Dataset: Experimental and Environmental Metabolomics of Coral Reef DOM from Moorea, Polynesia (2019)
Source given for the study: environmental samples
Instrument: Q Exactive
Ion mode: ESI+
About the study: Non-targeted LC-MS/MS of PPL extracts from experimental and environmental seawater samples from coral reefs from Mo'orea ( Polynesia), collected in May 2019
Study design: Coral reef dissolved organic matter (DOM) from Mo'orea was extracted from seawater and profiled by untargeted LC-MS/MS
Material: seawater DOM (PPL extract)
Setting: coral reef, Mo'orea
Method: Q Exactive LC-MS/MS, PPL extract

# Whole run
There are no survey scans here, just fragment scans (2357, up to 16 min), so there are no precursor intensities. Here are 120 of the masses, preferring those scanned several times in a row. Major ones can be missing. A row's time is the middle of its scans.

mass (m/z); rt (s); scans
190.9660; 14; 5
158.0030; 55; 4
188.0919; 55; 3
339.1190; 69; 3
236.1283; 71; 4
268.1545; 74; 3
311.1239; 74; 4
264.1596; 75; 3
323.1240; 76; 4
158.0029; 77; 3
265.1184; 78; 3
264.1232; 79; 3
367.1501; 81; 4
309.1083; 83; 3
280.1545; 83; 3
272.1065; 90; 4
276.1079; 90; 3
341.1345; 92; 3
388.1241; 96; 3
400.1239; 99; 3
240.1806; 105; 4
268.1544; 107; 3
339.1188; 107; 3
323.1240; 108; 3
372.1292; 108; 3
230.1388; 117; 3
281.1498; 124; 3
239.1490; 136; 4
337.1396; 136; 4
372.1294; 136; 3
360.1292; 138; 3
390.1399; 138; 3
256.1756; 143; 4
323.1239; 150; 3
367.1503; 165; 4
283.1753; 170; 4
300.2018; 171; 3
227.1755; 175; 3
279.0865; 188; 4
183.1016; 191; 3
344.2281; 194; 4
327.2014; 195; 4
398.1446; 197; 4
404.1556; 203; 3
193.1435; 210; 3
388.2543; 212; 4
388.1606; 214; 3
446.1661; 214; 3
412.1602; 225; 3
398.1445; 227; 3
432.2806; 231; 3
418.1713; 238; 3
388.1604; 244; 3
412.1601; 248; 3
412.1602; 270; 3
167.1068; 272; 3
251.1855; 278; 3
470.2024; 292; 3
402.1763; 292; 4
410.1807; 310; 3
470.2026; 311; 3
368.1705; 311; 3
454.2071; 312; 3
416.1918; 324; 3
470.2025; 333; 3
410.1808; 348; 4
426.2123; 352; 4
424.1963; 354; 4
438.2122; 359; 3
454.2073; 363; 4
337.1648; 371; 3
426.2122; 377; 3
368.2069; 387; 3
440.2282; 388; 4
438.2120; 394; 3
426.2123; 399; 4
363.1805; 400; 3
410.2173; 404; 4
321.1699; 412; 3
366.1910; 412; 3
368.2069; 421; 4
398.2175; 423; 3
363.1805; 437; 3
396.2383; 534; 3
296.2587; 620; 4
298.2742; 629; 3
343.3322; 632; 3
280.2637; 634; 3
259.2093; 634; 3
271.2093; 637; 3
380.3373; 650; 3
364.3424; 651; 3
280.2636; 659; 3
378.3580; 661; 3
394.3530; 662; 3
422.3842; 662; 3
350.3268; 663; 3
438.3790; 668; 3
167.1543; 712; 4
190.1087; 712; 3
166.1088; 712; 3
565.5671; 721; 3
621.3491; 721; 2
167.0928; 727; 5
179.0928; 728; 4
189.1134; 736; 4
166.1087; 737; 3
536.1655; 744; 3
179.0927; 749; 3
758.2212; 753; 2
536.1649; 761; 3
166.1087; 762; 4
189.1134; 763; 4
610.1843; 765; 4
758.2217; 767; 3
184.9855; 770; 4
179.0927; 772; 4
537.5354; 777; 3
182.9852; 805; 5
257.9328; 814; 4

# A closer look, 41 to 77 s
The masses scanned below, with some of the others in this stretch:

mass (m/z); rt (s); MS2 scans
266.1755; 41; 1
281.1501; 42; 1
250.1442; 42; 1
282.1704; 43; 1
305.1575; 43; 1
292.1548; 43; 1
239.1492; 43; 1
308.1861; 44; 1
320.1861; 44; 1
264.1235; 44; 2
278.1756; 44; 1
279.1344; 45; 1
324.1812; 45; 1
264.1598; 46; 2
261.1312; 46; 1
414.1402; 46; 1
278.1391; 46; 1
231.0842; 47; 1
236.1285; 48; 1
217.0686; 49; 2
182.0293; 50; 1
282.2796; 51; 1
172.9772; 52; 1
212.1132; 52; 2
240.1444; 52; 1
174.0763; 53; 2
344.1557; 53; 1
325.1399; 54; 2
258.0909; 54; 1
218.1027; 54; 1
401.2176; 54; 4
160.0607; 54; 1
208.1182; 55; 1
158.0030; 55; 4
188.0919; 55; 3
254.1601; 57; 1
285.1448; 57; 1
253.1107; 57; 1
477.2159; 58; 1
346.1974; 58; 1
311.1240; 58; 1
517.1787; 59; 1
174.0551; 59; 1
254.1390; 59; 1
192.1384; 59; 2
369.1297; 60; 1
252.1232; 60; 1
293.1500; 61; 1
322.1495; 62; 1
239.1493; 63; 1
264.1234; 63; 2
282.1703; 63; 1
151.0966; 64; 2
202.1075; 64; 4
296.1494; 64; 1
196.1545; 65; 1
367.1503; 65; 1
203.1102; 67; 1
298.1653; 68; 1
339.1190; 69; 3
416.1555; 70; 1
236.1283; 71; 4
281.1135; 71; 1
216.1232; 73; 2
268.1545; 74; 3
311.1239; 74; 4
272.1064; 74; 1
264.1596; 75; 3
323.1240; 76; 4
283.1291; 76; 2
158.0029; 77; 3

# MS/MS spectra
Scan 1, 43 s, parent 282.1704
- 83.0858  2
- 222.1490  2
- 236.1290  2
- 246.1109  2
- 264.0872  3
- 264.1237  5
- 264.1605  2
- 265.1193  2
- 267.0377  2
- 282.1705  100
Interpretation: Ion formula probably C15H24NO4+. This scan alone may not settle the call.
Peaks:
282.1705 C15H24NO4+ (precursor)
264.1605 C15H22NO3+ loss of H2O
236.1290 C13H18NO3+ loss of C2H6O
222.1490 C13H20NO2+ loss of C2H4O2
83.0858 C6H11+

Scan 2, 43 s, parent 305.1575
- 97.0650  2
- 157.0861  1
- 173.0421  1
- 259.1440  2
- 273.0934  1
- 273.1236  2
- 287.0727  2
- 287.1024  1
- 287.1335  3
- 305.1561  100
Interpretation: The ion is C12H26NaO7+. Another ion of the same compound would help confirm this.

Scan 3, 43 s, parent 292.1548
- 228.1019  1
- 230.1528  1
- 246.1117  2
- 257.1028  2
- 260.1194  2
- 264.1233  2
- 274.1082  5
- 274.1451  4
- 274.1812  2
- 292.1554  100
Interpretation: Ion formula probably C16H22NO4+.

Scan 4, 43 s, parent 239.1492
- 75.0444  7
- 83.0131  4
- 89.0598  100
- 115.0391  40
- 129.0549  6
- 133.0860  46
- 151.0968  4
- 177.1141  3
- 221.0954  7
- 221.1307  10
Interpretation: Formula candidates: C10H23O6+, score 0.69. The first would be C10H22O6 as [M+H]+. Assuming C10H23O6+: assigned product ions: 151.0968 C6H15O4+, 133.0860 C6H13O3+, 129.0549 C6H9O3+, 115.0391 C5H7O3+, 89.0598 C4H9O2+, 75.0444 C3H7O2+. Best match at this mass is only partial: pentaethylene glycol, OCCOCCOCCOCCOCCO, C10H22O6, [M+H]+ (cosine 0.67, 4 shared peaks).

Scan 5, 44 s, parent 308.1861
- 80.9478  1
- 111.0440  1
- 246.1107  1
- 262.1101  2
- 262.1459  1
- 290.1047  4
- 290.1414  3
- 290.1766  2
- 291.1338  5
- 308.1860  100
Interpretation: Ion formula probably C17H26NO4+.

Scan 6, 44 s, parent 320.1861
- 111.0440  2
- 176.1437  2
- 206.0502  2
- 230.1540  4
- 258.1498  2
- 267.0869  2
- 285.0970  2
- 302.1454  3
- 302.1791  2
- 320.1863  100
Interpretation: Ion formula probably C18H26NO4+. This scan alone may not settle the call.
Peaks:
320.1863 C18H26NO4+ (precursor)
258.1498 C16H20NO2+ loss of C2H6O2
230.1540 C15H20NO+ loss of C3H6O3
176.1437 C12H18N+
111.0440 C6H7O2+

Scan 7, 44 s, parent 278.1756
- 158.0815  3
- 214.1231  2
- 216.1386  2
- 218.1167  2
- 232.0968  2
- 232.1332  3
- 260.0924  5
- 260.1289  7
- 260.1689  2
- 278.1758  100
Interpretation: Ion formula probably C16H24NO3+.

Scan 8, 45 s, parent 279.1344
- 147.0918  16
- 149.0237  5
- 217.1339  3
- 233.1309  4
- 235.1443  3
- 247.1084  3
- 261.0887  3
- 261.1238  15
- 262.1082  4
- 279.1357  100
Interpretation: The ion is C14H19N2O4+.
Peaks:
279.1357 C14H19N2O4+ (precursor)
262.1082 C14H16NO4+ loss of NH3
261.1238 C14H17N2O3+ loss of H2O
247.1084 C13H15N2O3+ loss of CH4O
235.1443 C13H19N2O2+ loss of CO2
217.1339 C13H17N2O+ loss of CH2O3
149.0237 C8H5O3+
147.0918 C9H11N2+

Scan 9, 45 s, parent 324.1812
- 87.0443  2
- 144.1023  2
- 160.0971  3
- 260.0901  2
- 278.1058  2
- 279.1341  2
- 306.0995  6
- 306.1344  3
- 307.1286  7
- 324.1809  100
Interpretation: Ion formula probably C17H26NO5+. This scan alone may not settle the call.
Peaks:
324.1809 C17H26NO5+ (precursor)
160.0971 C7H14NO3+
144.1023 C7H14NO2+
87.0443 C4H7O2+
Candidates, with the chance of each:
Tenulin, CC1CC2OC(=O)C3(C)C2C(OC3(C)O)C2(C)C(=O)C=CC12 as [M+NH4]+ (0.06)
17-hydroxylated guignardone A, C=C(CO)C1CCC2(C)OC3=C(CC12)C(=O)C1(O)COC3C1 as [M+NH4]+ (0.05)
Alloxydim, C=CCON=C(CCC)C1=C(O)C(C(=O)OC)C(C)(C)CC1=O as [M+H]+ (0.04)
none of these (0.85)

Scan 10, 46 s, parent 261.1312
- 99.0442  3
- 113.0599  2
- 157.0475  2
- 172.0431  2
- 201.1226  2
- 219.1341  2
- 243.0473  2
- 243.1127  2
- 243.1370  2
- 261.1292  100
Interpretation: Not annotated.

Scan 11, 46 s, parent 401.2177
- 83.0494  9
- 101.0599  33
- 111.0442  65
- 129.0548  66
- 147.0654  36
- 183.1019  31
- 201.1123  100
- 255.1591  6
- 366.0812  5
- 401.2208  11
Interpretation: The ion is C20H33O8+. Class: Carboxylic acids and derivatives.
Peaks:
401.2208 C20H33O8+ (precursor)
255.1591 C14H23O4+
201.1123 C10H17O4+
183.1019 C10H15O3+
147.0654 C6H11O4+
129.0548 C6H9O3+
111.0442 C6H7O2+
101.0599 C5H9O2+
83.0494 C5H7O+

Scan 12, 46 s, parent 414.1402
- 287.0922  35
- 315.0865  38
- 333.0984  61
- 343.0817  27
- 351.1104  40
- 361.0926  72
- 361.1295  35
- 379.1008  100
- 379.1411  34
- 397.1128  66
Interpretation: Likely formula C18H20O10 ([M+NH4]+, ion C18H24NO10+).
Peaks:
397.1128 C18H21O10+ loss of NH3
361.0926 C18H17O8+ loss of 2 H2O + NH3
343.0817 C18H15O7+
315.0865 C17H15O6+
287.0922 C16H15O5+

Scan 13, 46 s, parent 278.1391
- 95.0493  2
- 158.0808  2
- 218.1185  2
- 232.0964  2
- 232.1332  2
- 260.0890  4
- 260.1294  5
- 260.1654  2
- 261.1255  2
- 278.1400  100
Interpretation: Ion formula probably C15H20NO4+.
Peaks:
278.1400 C15H20NO4+ (precursor)
232.1332 C14H18NO2+ loss of CH2O2
232.0964 C13H14NO3+ loss of C2H6O
218.1185 C13H16NO2+ loss of C2H4O2
158.0808 C7H12NO3+
95.0493 C6H7O+

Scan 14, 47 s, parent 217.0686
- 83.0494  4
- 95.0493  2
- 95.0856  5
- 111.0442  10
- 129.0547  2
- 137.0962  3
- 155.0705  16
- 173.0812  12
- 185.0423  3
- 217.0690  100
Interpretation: Likely formula C7H14O6 ([M+Na]+, ion C7H14NaO6+).

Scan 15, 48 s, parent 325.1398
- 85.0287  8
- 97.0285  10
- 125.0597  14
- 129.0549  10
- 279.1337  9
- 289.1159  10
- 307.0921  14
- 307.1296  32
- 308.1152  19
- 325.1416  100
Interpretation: Ion formula probably C15H21N2O6+.
Peaks:
325.1416 C15H21N2O6+ (precursor)
307.1296 C15H19N2O5+ loss of H2O
279.1337 C14H19N2O4+ loss of CH2O2
129.0549 C6H9O3+
125.0597 C7H9O2+
97.0285 C5H5O2+
85.0287 C4H5O2+

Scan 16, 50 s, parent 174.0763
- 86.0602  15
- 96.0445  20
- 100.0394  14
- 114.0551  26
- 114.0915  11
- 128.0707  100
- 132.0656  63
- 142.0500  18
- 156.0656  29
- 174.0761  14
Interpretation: Likely formula C7H11NO4 ([M+H]+, ion C7H12NO4+).
Peaks:
174.0761 C7H12NO4+ (precursor)
156.0656 C7H10NO3+ loss of H2O
142.0500 C6H8NO3+ loss of CH4O
132.0656 C5H10NO3+ loss of C2H2O
128.0707 C6H10NO2+ loss of CH2O2
114.0551 C5H8NO2+ loss of C2H4O2
100.0394 C4H6NO2+ loss of C3H6O2
96.0445 C5H6NO+ loss of C2H6O3
86.0602 C4H8NO+ loss of C3H4O3

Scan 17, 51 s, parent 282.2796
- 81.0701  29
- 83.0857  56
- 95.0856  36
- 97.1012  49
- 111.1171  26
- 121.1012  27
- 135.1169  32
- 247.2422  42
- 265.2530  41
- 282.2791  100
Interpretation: C18H35NO, [M+H]+: FA 18:1 amide or an isomer (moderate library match).
Peaks:
282.2791 C18H36NO+ (precursor)
265.2530 C18H33O+ loss of NH3
247.2422 C18H31+ loss of H2O + NH3
135.1169 C10H15+
121.1012 C9H13+
111.1171 C8H15+
97.1012 C7H13+
95.0856 C7H11+
83.0857 C6H11+
81.0701 C6H9+

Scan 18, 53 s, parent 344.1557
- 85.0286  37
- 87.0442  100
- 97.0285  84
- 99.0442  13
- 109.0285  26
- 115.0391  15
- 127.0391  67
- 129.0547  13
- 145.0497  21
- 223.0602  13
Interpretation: Likely formula C12H22O10 ([M+NH4]+, ion C12H26NO10+). Class: Organooxygen compounds.
Peaks:
145.0497 C6H9O4+
129.0547 C6H9O3+
127.0391 C6H7O3+
115.0391 C5H7O3+
109.0285 C6H5O2+
99.0442 C5H7O2+
97.0285 C5H5O2+
87.0442 C4H7O2+
85.0286 C4H5O2+

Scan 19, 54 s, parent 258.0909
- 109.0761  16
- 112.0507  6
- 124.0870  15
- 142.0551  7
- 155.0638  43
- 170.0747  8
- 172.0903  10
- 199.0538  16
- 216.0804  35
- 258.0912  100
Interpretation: Likely formula C10H15N3O3S ([M+H]+, ion C10H16N3O3S+).
Peaks:
258.0912 C10H16N3O3S+ (precursor)
216.0804 C8H14N3O2S+ loss of C2H2O
199.0538 C8H11N2O2S+ loss of C2H5NO
172.0903 C7H14N3S+ loss of C3H2O3
170.0747 C7H12N3S+ loss of C3H4O3
155.0638 C7H11N2S+
124.0870 C6H10N3+
112.0507 C4H6N3O+
109.0761 C6H9N2+

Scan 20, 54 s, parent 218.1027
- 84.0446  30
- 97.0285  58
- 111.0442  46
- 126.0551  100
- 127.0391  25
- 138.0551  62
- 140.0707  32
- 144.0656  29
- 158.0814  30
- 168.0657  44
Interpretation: The ion is C9H16NO5+.
Peaks:
168.0657 C8H10NO3+
158.0814 C7H12NO3+ loss of C2H4O2
144.0656 C6H10NO3+ loss of C3H6O2
140.0707 C7H10NO2+ loss of C2H6O3
138.0551 C7H8NO2+
127.0391 C6H7O3+ loss of C3H9NO2
126.0551 C6H8NO2+ loss of C3H8O3
111.0442 C6H7O2+
97.0285 C5H5O2+
84.0446 C4H6NO+

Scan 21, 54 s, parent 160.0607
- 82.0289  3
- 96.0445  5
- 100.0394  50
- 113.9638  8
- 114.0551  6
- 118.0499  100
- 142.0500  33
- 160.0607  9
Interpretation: The ion is C6H10NO4+.
Peaks:
160.0607 C6H10NO4+ (precursor)
142.0500 C6H8NO3+ loss of H2O
118.0499 C4H8NO3+ loss of C2H2O
114.0551 C5H8NO2+ loss of CH2O2
100.0394 C4H6NO2+ loss of C2H4O2
96.0445 C5H6NO+ loss of CH2O2 + H2O

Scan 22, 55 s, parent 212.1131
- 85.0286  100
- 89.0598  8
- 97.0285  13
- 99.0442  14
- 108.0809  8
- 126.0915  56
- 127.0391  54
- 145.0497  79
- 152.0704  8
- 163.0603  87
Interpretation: Elutes with scan 14, and the two masses fit one molecule, C7H14O6, as [M+Na]+ there and [M+NH4]+ here. That would make the ion C7H18NO6+.
Peaks:
163.0603 C6H11O5+
145.0497 C6H9O4+
127.0391 C6H7O3+
99.0442 C5H7O2+
97.0285 C5H5O2+
89.0598 C4H9O2+
85.0286 C4H5O2+
Candidates for C7H14O6 [M+NH4]+, with the chance of each:
Methyl beta-galactoside, COC1OC(CO)C(O)C(O)C1O (0.49)
1-(5-hydroxy-4-methoxy-1,3-dioxan-2-yl)ethane-1,2-diol, COC1OC(C(O)CO)OCC1O (0.11)
none of these (0.40)

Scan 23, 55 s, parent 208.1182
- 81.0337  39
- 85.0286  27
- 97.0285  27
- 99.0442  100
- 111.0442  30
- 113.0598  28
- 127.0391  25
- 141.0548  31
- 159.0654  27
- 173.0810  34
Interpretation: The ion is C8H18NO5+.
Peaks:
173.0810 C8H13O4+ loss of H2O + NH3
159.0654 C7H11O4+
141.0548 C7H9O3+
127.0391 C6H7O3+
113.0598 C6H9O2+
111.0442 C6H7O2+
99.0442 C5H7O2+
97.0285 C5H5O2+
85.0286 C4H5O2+
81.0337 C5H5O+

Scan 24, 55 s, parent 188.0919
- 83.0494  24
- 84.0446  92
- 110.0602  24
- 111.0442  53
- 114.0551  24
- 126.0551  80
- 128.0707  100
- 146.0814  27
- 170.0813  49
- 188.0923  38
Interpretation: The ion is C8H14NO4+.
Peaks:
188.0923 C8H14NO4+ (precursor)
170.0813 C8H12NO3+ loss of H2O
146.0814 C6H12NO3+ loss of C2H2O
128.0707 C6H10NO2+ loss of C2H4O2
126.0551 C6H8NO2+ loss of C2H6O2
114.0551 C5H8NO2+ loss of C3H6O2
111.0442 C6H7O2+ loss of C2H7NO2
110.0602 C6H8NO+ loss of C2H6O3
84.0446 C4H6NO+
83.0494 C5H7O+

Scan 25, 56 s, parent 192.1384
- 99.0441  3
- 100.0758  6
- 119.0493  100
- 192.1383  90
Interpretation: The ion is C12H18NO+. Class: Benzene and substituted derivatives.
Peaks:
192.1383 C12H18NO+ (precursor)
119.0493 C8H7O+ loss of C4H11N
100.0758 C5H10NO+ loss of C7H8

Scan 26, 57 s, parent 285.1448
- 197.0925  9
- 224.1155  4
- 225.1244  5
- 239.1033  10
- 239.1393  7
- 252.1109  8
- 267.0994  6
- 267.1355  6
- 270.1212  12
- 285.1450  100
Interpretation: Likely formula C13H20N2O5 ([M+H]+, ion C13H21N2O5+).
Peaks:
285.1450 C13H21N2O5+ (precursor)
270.1212 C12H18N2O5+•
252.1109 C12H16N2O4+•
239.1393 C12H19N2O3+ loss of CH2O2
239.1033 C11H15N2O4+ loss of C2H6O
225.1244 C11H17N2O3+ loss of C2H4O2
224.1155 C11H16N2O3+•
197.0925 C9H13N2O3+ loss of C4H8O2
Candidates for C13H20N2O5 [M+H]+, with the chance of each:
Palythene, CC=CNC1=C(OC)C(=NCC(=O)O)CC(O)(CO)C1 (0.30)
none of these (0.70)

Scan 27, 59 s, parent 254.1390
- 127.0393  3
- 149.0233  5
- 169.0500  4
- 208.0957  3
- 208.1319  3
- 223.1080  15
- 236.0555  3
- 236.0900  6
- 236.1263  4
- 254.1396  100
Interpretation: The ion is C13H20NO4+. Another ion of the same compound would help confirm this.

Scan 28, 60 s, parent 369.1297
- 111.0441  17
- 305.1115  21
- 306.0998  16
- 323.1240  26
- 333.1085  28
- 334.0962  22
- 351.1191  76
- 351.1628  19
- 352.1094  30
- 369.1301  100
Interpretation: The ion is C16H21N2O8+. This scan alone may not settle the call.
Peaks:
369.1301 C16H21N2O8+ (precursor)
351.1191 C16H19N2O7+ loss of H2O
333.1085 C16H17N2O6+ loss of 2 H2O
323.1240 C15H19N2O6+ loss of CH2O2
305.1115 C12H19NO8+•
111.0441 C6H7O2+

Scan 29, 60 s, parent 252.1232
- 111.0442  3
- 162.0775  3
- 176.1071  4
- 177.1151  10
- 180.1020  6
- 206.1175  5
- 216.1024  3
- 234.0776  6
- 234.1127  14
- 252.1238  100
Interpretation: The ion is C13H18NO4+.
Peaks:
252.1238 C13H18NO4+ (precursor)
234.1127 C13H16NO3+ loss of H2O
216.1024 C13H14NO2+ loss of 2 H2O
206.1175 C12H16NO2+ loss of CH2O2
180.1020 C10H14NO2+ loss of C3H4O2
177.1151 C11H15NO+•
176.1071 C11H14NO+ loss of C2H4O3
111.0442 C6H7O2+

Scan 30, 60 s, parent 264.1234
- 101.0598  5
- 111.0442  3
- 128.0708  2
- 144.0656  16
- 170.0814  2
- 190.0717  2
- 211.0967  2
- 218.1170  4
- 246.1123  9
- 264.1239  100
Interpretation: The ion is C14H18NO4+.
Peaks:
264.1239 C14H18NO4+ (precursor)
246.1123 C14H16NO3+ loss of H2O
218.1170 C13H16NO2+ loss of CH2O2
211.0967 C11H15O4+ loss of C3H3N
170.0814 C8H12NO3+ loss of C6H6O
144.0656 C6H10NO3+
128.0708 C6H10NO2+
111.0442 C6H7O2+
101.0598 C5H9O2+

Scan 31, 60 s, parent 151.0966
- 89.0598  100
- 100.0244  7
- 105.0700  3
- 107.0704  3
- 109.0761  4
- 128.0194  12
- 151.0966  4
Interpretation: Likely Triethylene glycol, OCCOCCOCCO (C6H14O4, [M+H]+). Class: Organooxygen compounds.
Peaks:
151.0966 C6H15O4+ (precursor)
89.0598 C4H9O2+ from *CCOCCO
Candidates for C6H14O4 [M+H]+, with the chance of each:
Triethylene glycol, OCCOCCOCCO (0.80)
none of these (0.20)

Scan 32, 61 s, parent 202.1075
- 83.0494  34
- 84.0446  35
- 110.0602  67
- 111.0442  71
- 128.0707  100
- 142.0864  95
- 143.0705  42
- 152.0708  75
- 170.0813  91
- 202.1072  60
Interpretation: The ion is C9H16NO4+.
Peaks:
202.1072 C9H16NO4+ (precursor)
170.0813 C8H12NO3+ loss of CH4O
152.0708 C8H10NO2+
143.0705 C7H11O3+ loss of C2H5NO
142.0864 C7H12NO2+ loss of C2H4O2
128.0707 C6H10NO2+ loss of C3H6O2
111.0442 C6H7O2+ loss of C3H9NO2
110.0602 C6H8NO+ loss of C3H8O3
84.0446 C4H6NO+
83.0494 C5H7O+

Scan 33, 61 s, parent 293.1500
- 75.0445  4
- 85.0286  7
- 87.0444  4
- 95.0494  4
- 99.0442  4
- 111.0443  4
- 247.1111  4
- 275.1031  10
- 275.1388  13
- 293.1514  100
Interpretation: The ion is C15H21N2O4+.
Peaks:
293.1514 C15H21N2O4+ (precursor)
275.1388 C15H19N2O3+ loss of H2O
111.0443 C6H7O2+
99.0442 C5H7O2+
95.0494 C6H7O+
87.0444 C4H7O2+
85.0286 C4H5O2+
75.0445 C3H7O2+

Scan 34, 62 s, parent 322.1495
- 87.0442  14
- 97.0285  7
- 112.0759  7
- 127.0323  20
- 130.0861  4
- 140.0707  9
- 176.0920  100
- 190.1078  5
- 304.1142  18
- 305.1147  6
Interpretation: Likely formula C13H23NO8 ([M+H]+, ion C13H24NO8+).
Peaks:
190.1078 C8H16NO4+
176.0920 C7H14NO4+
140.0707 C7H10NO2+
112.0759 C6H10NO+
97.0285 C5H5O2+
87.0442 C4H7O2+

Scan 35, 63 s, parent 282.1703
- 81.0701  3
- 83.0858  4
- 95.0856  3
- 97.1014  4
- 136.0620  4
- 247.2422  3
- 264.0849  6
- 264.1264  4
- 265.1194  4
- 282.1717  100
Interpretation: Ion formula probably C15H24NO4+. This scan alone may not settle the call.
Peaks:
282.1717 C15H24NO4+ (precursor)
97.1014 C7H13+
95.0856 C7H11+
83.0858 C6H11+
81.0701 C6H9+

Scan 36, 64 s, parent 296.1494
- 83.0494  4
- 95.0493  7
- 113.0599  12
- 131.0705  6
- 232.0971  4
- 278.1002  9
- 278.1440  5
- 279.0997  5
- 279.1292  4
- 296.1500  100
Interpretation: The ion is C15H22NO5+. Another ion of the same compound would help confirm this.
Peaks:
296.1500 C15H22NO5+ (precursor)
232.0971 C13H14NO3+
131.0705 C6H11O3+
113.0599 C6H9O2+
95.0493 C6H7O+
83.0494 C5H7O+

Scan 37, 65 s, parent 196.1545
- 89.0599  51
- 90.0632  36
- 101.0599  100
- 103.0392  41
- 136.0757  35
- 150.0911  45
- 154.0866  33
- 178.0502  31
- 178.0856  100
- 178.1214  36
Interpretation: Ion formula probably C8H22NO4+. This scan alone may not settle the call.

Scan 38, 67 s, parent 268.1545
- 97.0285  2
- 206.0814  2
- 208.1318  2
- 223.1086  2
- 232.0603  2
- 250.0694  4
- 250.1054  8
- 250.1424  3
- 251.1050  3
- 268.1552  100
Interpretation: Likely formula C14H21NO4 ([M+H]+, ion C14H22NO4+).

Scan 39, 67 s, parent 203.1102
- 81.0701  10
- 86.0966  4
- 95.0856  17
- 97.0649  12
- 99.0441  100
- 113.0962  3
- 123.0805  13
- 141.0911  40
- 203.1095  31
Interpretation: Ion formula probably C10H19O2S+.
Peaks:
203.1095 C10H19O2S+ (precursor)
141.0911 C8H13O2+ loss of C2H6S
123.0805 C8H11O+
99.0441 C5H7O2+
97.0649 C6H9O+
95.0856 C7H11+
81.0701 C6H9+

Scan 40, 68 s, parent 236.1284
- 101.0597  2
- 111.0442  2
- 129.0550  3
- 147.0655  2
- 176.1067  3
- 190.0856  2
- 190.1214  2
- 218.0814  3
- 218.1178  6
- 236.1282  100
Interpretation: The ion is C13H18NO3+.
Peaks:
236.1282 C13H18NO3+ (precursor)
218.1178 C13H16NO2+ loss of H2O
190.0856 C11H12NO2+ loss of C2H6O
176.1067 C11H14NO+ loss of C2H4O2
129.0550 C6H9O3+
111.0442 C6H7O2+
101.0597 C5H9O2+

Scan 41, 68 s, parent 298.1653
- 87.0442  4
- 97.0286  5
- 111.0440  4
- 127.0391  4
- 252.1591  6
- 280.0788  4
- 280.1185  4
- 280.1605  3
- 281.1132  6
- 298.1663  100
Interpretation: The ion is C15H24NO5+. Another ion of the same compound would help confirm this.
Peaks:
298.1663 C15H24NO5+ (precursor)
252.1591 C14H22NO3+ loss of CH2O2
127.0391 C6H7O3+
111.0440 C6H7O2+
97.0286 C5H5O2+
87.0442 C4H7O2+

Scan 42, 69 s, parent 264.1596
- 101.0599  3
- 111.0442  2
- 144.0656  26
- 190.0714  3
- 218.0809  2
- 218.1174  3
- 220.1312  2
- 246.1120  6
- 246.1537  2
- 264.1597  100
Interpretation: The ion is C15H22NO3+.
Peaks:
264.1597 C15H22NO3+ (precursor)
218.1174 C13H16NO2+ loss of C2H6O
144.0656 C6H10NO3+
111.0442 C6H7O2+
101.0599 C5H9O2+

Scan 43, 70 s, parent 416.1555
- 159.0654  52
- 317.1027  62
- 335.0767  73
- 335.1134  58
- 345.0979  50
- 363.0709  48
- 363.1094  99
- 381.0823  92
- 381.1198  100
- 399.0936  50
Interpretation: Likely formula C18H22O10 ([M+NH4]+, ion C18H26NO10+).
Peaks:
345.0979 C18H17O7+
335.1134 C17H19O7+
335.0767 C16H15O8+
317.1027 C17H17O6+
159.0654 C7H11O4+

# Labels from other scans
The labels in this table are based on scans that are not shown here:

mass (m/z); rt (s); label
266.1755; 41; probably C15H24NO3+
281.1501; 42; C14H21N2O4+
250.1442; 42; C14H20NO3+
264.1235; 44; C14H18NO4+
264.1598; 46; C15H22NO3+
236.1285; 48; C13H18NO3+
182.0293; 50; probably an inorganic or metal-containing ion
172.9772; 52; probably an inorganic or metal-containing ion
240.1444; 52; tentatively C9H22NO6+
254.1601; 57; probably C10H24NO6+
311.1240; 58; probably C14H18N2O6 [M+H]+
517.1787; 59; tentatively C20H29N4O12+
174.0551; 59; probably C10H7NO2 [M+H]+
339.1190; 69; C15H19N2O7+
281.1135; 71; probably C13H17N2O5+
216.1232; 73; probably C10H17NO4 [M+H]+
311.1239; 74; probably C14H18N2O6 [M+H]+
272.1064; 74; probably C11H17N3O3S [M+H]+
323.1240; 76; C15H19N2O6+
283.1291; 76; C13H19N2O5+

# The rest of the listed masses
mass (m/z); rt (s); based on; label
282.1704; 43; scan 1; tentatively C15H24NO4+
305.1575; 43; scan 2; probably C12H26NaO7+
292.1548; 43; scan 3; tentatively C16H22NO4+
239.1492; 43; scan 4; unlabelled
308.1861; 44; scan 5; tentatively C17H26NO4+
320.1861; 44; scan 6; tentatively C18H26NO4+
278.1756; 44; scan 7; tentatively C16H24NO3+
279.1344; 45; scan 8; C14H19N2O4+
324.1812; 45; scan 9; tentatively C17H26NO5+
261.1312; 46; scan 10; unlabelled
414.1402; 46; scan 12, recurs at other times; probably C18H20O10 [M+NH4]+ (perhaps background, or a peak's tail)
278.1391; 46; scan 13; tentatively C15H20NO4+
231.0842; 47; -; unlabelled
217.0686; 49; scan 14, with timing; probably [M+Na]+ of the molecule that gives 212.1132 (C7H14O6)
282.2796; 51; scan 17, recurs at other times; tentatively FA 18:1 amide or an isomer, C18H35NO [M+H]+, usually a lab contaminant (perhaps background, or a peak's tail)
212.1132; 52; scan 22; probably C7H14O6 [M+NH4]+
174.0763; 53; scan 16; probably C7H11NO4 [M+H]+
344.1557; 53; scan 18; probably C12H22O10 [M+NH4]+
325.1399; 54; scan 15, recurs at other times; tentatively C15H21N2O6+ (perhaps background, or a peak's tail)
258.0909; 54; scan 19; probably C10H15N3O3S [M+H]+
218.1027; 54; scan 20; C9H16NO5+
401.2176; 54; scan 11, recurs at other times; C20H33O8+ (perhaps background, or a peak's tail)
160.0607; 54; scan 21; C6H10NO4+
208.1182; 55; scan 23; C8H18NO5+
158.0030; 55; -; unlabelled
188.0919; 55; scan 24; C8H14NO4+
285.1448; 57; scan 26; probably C13H20N2O5 [M+H]+
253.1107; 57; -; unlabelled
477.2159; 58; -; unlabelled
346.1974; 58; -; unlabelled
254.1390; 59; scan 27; probably C13H20NO4+
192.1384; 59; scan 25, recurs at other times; C12H18NO+ (perhaps background, or a peak's tail)
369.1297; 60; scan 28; probably C16H21N2O8+
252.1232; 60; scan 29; C13H18NO4+
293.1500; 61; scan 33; C15H21N2O4+
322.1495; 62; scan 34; probably C13H23NO8 [M+H]+
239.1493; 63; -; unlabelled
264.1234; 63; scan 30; C14H18NO4+
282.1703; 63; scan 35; tentatively C15H24NO4+
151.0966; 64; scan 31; likely Triethylene glycol, C6H14O4 [M+H]+, usually a lab contaminant
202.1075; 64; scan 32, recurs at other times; C9H16NO4+ (perhaps background, or a peak's tail)
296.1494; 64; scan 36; probably C15H22NO5+
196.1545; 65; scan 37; tentatively C8H22NO4+
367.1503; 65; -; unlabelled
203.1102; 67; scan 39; tentatively C10H19O2S+
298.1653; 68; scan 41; probably C15H24NO5+
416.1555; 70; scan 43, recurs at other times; probably C18H22O10 [M+NH4]+ (perhaps background, or a peak's tail)
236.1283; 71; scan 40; C13H18NO3+
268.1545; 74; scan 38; probably C14H21NO4 [M+H]+
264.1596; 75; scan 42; C15H22NO3+
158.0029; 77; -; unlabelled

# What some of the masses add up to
- At 52 s, 2 masses probably come from one molecule, C7H14O6: 212.1132 [M+NH4]+ and 217.0686 [M+Na]+.